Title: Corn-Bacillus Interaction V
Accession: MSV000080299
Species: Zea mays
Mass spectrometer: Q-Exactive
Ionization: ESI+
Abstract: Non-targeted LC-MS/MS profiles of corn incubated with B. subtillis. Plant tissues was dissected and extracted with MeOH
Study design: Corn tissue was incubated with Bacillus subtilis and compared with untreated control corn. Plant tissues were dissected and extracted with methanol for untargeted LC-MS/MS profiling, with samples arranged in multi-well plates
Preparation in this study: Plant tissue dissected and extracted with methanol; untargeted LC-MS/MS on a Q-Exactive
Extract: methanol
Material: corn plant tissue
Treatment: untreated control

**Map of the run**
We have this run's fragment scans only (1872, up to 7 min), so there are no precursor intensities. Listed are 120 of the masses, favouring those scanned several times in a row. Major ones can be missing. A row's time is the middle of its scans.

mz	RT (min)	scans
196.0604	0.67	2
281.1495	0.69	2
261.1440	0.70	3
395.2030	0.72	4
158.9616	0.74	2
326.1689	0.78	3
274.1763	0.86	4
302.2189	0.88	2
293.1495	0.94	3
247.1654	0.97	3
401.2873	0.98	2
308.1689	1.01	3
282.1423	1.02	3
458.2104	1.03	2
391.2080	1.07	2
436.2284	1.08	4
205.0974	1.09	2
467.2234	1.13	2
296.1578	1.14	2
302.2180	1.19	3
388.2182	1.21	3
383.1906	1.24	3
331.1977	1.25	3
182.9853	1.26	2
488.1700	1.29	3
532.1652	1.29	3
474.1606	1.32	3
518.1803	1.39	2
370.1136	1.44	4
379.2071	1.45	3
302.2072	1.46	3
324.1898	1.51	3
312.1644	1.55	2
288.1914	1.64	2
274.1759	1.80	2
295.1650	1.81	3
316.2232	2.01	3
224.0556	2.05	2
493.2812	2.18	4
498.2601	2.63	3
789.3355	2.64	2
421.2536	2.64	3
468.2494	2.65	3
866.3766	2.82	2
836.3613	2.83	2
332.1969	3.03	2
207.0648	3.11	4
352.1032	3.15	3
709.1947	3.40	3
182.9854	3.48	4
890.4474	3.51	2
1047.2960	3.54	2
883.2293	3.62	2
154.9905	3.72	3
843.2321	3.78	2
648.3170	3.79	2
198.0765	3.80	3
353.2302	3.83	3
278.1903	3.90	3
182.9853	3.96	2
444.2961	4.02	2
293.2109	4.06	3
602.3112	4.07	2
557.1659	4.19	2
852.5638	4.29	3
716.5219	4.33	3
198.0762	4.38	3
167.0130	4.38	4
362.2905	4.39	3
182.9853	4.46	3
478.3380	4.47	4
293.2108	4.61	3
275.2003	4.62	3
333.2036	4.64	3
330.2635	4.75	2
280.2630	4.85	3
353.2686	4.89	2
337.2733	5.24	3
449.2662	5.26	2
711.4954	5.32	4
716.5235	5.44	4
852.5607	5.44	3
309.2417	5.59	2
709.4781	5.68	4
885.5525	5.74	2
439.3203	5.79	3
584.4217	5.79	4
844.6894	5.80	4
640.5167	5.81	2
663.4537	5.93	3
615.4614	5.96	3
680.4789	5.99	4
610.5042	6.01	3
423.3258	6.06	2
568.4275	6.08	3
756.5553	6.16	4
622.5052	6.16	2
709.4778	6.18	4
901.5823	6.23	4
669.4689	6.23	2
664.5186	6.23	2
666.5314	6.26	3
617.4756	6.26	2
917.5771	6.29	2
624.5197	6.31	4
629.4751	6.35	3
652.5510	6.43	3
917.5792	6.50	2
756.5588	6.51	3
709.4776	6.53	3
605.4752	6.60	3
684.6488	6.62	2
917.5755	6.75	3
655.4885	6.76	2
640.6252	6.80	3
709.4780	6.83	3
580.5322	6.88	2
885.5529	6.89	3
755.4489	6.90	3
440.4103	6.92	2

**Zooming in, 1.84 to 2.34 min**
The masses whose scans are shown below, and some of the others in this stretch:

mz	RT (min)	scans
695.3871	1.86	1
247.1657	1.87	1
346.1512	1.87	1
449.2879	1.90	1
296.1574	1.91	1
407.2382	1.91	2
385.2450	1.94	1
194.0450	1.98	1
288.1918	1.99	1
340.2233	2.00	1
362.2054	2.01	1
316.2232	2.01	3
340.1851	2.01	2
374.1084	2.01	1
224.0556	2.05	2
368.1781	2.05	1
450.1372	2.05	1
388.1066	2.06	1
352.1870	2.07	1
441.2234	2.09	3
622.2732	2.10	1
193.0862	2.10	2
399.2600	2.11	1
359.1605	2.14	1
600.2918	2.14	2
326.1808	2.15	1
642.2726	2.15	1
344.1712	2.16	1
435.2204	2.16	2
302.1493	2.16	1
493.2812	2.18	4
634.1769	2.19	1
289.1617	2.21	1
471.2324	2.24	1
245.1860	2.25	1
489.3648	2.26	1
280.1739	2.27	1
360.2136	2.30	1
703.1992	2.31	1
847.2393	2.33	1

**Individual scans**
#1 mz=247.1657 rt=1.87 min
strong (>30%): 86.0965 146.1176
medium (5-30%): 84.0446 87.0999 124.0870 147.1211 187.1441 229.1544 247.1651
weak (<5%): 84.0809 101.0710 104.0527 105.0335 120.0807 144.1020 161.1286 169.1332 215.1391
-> Ion C11H23N2O4+, likely [M+H]+ of C11H22N2O4; structure open.
Ranked candidates for C11H22N2O4 [M+H]+:
- CCC(C)C(NC(=O)C(N)C(C)O)C(=O)OC (in silico): 0.07
- COC(=O)C(CC(C)C)NC(=O)C(N)C(C)O (in silico): 0.06
- other: 0.87

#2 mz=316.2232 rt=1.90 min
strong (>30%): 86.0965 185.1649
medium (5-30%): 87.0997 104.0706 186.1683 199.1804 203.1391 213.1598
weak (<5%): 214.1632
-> Ion C15H30N3O4+, likely [M+H]+ of C15H29N3O4; structure open.

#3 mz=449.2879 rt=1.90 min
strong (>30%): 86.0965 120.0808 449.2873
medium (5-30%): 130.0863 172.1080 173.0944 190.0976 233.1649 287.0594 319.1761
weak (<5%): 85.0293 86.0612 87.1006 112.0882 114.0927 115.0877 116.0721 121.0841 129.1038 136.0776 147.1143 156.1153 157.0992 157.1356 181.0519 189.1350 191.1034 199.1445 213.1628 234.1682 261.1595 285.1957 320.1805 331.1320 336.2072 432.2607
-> Ion C22H37N6O4+, likely [M+H]+ of C22H36N6O4; structure open.

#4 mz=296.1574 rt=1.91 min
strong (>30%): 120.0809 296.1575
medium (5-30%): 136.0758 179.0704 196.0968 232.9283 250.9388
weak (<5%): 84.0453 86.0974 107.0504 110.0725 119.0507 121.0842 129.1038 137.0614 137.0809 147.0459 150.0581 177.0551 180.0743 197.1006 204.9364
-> Ion C12H23N3NaO4+, likely [M+Na]+ of C12H23N3O4; structure open. This ion alone may not settle the call.

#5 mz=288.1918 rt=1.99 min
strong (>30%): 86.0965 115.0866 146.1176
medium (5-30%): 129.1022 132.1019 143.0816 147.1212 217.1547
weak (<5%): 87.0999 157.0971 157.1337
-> Ion C13H26N3O4+, likely [M+H]+ of C13H25N3O4; structure open.
Ranked candidates for C13H25N3O4 [M+H]+:
- COC(=O)C(CC(C)C)NC(=O)C(C)NC(=O)C(C)N (in silico): 0.12
- CCC(C)C(NC(=O)C(C)NC(=O)C(C)N)C(=O)OC (in silico): 0.04
- other: 0.84

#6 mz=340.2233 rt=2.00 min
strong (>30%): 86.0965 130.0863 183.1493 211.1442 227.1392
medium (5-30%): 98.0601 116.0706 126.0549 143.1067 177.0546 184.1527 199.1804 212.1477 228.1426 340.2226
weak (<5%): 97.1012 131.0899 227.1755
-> Ion C17H30N3O4+, likely [M+H]+ of C17H29N3O4; structure open.
Ranked candidates for C17H29N3O4 [M+H]+:
- COC(=O)C1CCCN1C(=O)C1CCCN1C(=O)C(N)CC(C)C (in silico): 0.11
- other: 0.89

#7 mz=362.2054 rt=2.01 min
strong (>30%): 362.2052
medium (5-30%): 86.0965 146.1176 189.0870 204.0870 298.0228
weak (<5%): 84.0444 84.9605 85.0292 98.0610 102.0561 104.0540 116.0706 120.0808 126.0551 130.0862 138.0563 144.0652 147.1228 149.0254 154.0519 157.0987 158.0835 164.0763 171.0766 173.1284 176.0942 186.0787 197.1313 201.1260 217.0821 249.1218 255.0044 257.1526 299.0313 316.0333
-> Appears at about the same time as scan 6, and the two masses fit one molecule, C17H29N3O4, as [M+H]+ there and [M+Na]+ here. That would make the ion C17H29N3NaO4+.

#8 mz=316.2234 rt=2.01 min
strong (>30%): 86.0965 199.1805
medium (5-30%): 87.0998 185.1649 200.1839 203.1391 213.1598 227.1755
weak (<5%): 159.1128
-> Fragments: 199.1805 C11H23N2O+, 185.1649 C10H21N2O+, 86.0965 C5H12N+. Ion C15H30N3O4+, likely [M+H]+ of C15H29N3O4; structure open.

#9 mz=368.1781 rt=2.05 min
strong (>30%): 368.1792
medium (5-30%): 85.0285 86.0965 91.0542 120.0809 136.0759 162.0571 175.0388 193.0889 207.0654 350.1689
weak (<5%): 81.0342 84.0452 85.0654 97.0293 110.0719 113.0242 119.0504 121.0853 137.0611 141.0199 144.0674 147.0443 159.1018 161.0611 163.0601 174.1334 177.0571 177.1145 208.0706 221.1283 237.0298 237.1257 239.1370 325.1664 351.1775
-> Losses from the precursor: H2O to 350.1689, C5H7NO3 to 239.1370. By mass alone: 136.0759 C8H10NO+, 120.0809 C8H10N+, 91.0542 C7H7+, 86.0965 C5H12N+, 85.0285 C4H5O2+. Formula: undetermined. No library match.

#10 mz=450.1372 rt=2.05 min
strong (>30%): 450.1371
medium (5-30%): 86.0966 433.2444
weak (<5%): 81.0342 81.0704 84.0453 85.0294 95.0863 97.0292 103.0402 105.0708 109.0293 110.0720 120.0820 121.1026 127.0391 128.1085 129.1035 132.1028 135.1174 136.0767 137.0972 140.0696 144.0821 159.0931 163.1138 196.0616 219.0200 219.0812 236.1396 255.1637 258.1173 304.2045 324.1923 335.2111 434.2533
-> By mass alone: 105.0708 C8H9+, 95.0863 C7H11+, 86.0966 C5H12N+, 81.0704 C6H9+, 81.0342 C5H5O+. Formula: undetermined. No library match.

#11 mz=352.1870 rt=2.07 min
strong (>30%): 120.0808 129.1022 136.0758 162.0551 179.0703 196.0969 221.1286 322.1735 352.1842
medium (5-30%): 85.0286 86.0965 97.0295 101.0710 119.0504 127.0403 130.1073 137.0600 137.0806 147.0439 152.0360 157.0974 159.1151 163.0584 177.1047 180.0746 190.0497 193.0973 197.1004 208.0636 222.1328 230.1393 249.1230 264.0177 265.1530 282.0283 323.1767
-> By mass alone: 120.0808 C8H10N+, 101.0710 C4H9N2O+, 86.0965 C5H12N+, 85.0286 C4H5O2+. Candidate ion formulas, none certain: C17H26N3O5+ 0.25. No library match.

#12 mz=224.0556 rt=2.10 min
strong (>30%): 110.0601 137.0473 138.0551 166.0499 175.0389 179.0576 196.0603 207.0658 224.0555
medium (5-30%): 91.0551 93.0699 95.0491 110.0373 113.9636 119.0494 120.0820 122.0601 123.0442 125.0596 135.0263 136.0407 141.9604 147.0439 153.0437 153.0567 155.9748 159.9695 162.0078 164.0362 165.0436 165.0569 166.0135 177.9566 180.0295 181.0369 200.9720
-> The ion is C10H10NO5+.
Ranked candidates:
- 6,7-dimethoxy-4H-1,4-benzoxazine-2,3-dione, COc1cc2[nH]c(=O)c(=O)oc2cc1OC as [M+H]+: 0.07
- 2,4-Dihydroxy-7,8-dimethoxy-2H-1,4-benzoxazin-3(4H)-one, COc1ccc2c(c1OC)OC(O)C(=O)N2O as [M+H-H2O]+: 0.06
- other: 0.87

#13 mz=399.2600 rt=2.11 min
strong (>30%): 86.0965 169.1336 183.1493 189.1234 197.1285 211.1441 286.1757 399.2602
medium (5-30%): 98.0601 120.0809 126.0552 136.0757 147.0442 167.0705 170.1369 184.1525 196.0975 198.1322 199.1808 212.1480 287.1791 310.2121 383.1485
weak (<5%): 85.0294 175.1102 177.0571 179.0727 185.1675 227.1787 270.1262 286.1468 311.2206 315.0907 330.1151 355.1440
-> Assigned ions: 286.1757 C13H24N3O4+, 211.1441 C11H19N2O2+, 197.1285 C10H17N2O2+, 183.1493 C10H19N2O+, 169.1336 C9H17N2O+, 86.0965 C5H12N+. Ion C19H35N4O5+, likely [M+H]+ of C19H34N4O5; structure open.
Ranked candidates for C19H34N4O5 [M+H]+:
- CCC(C)C(N)C(=O)N1CCCC1C(=O)NC(C(=O)NC(C)C(=O)O)C(C)C (in silico): 0.07
- CC(C)CC(N)C(=O)N1CCCC1C(=O)NC(C(=O)NC(C)C(=O)O)C(C)C (in silico): 0.06
- other: 0.87

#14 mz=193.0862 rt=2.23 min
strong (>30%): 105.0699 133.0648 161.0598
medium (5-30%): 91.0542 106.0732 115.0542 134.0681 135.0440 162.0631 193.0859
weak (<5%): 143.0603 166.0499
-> The ion is C11H13O3+. May be an in-source fragment.

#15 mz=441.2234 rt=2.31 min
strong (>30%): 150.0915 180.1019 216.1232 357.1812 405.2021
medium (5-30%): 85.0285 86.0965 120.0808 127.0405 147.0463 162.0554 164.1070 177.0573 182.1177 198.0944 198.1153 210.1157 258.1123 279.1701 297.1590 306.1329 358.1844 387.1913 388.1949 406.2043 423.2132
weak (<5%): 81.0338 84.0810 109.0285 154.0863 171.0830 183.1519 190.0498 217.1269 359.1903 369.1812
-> Losses from the precursor: 2 H2O to 405.2021, 3 H2O to 387.1913, C6H10O5 to 279.1701. Assigned product ions: 405.2021 C21H29N2O6+, 357.1812 C20H25N2O4+, 216.1232 C10H18NO4+, 180.1019 C10H14NO2+, 150.0915 C9H12NO+, 120.0808 C8H10N+. Ion C21H33N2O8+, likely [M+H]+ of C21H32N2O8; structure open.
Ranked candidates for C21H32N2O8 [M+H]+:
- COC(=O)C(Cc1ccccc1)NC(=O)C(NCC(=O)C(O)C(O)C(O)CO)C(C)C (in silico): 0.11
- COC(=O)C(Cc1ccccc1)NC(=O)C(NCC1(O)OCC(O)C(O)C1O)C(C)C (in silico): 0.06
- other: 0.83

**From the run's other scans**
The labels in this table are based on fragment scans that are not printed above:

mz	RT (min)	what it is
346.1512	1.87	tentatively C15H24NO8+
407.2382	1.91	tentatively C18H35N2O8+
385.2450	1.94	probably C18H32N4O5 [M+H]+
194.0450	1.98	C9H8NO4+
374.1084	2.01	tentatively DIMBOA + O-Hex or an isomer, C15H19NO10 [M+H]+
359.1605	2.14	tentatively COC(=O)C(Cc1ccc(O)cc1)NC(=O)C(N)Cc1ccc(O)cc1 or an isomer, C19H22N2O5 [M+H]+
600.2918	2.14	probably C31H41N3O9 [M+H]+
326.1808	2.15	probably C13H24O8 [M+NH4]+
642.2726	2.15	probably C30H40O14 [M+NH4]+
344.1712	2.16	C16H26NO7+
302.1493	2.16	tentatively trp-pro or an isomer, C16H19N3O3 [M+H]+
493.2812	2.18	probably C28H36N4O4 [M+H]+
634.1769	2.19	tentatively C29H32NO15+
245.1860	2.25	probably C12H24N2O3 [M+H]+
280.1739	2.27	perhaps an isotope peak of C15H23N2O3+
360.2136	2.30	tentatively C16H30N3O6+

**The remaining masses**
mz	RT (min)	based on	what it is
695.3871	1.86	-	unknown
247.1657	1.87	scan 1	probably C11H22N2O4 [M+H]+
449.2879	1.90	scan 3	probably C22H36N6O4 [M+H]+
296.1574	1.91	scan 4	probably C12H23N3O4 [M+Na]+
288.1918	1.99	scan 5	probably C13H25N3O4 [M+H]+
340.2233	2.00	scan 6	probably C17H29N3O4 [M+H]+
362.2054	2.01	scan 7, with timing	probably [M+Na]+ of the molecule that gives 340.2233 (C17H29N3O4)
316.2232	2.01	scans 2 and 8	probably C15H29N3O4 [M+H]+
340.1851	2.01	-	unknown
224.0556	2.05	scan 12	C10H10NO5+
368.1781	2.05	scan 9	unknown
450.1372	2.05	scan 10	unknown
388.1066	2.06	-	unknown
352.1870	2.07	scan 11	unknown
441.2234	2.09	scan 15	probably C21H32N2O8 [M+H]+
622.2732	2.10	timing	probably [M+Na]+ of the molecule that gives 600.2918 (C31H41N3O9)
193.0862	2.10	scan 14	C11H13O3+
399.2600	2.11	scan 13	probably C19H34N4O5 [M+H]+
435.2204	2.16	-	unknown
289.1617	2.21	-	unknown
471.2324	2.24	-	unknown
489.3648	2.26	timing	probably [2M+H]+ of the molecule that gives 245.1860 (C12H24N2O3)
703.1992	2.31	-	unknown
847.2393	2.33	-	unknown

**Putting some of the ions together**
- At 2.00 min, 2 masses probably come from one molecule, C17H29N3O4: 340.2233 [M+H]+ and 362.2054 [M+Na]+.
- At 2.14 min, 2 masses probably come from one molecule, C31H41N3O9: 600.2918 [M+H]+ and 622.2732 [M+Na]+.
- At 2.25 min, 2 masses probably come from one molecule, C12H24N2O3: 245.1860 [M+H]+ and 489.3648 [2M+H]+.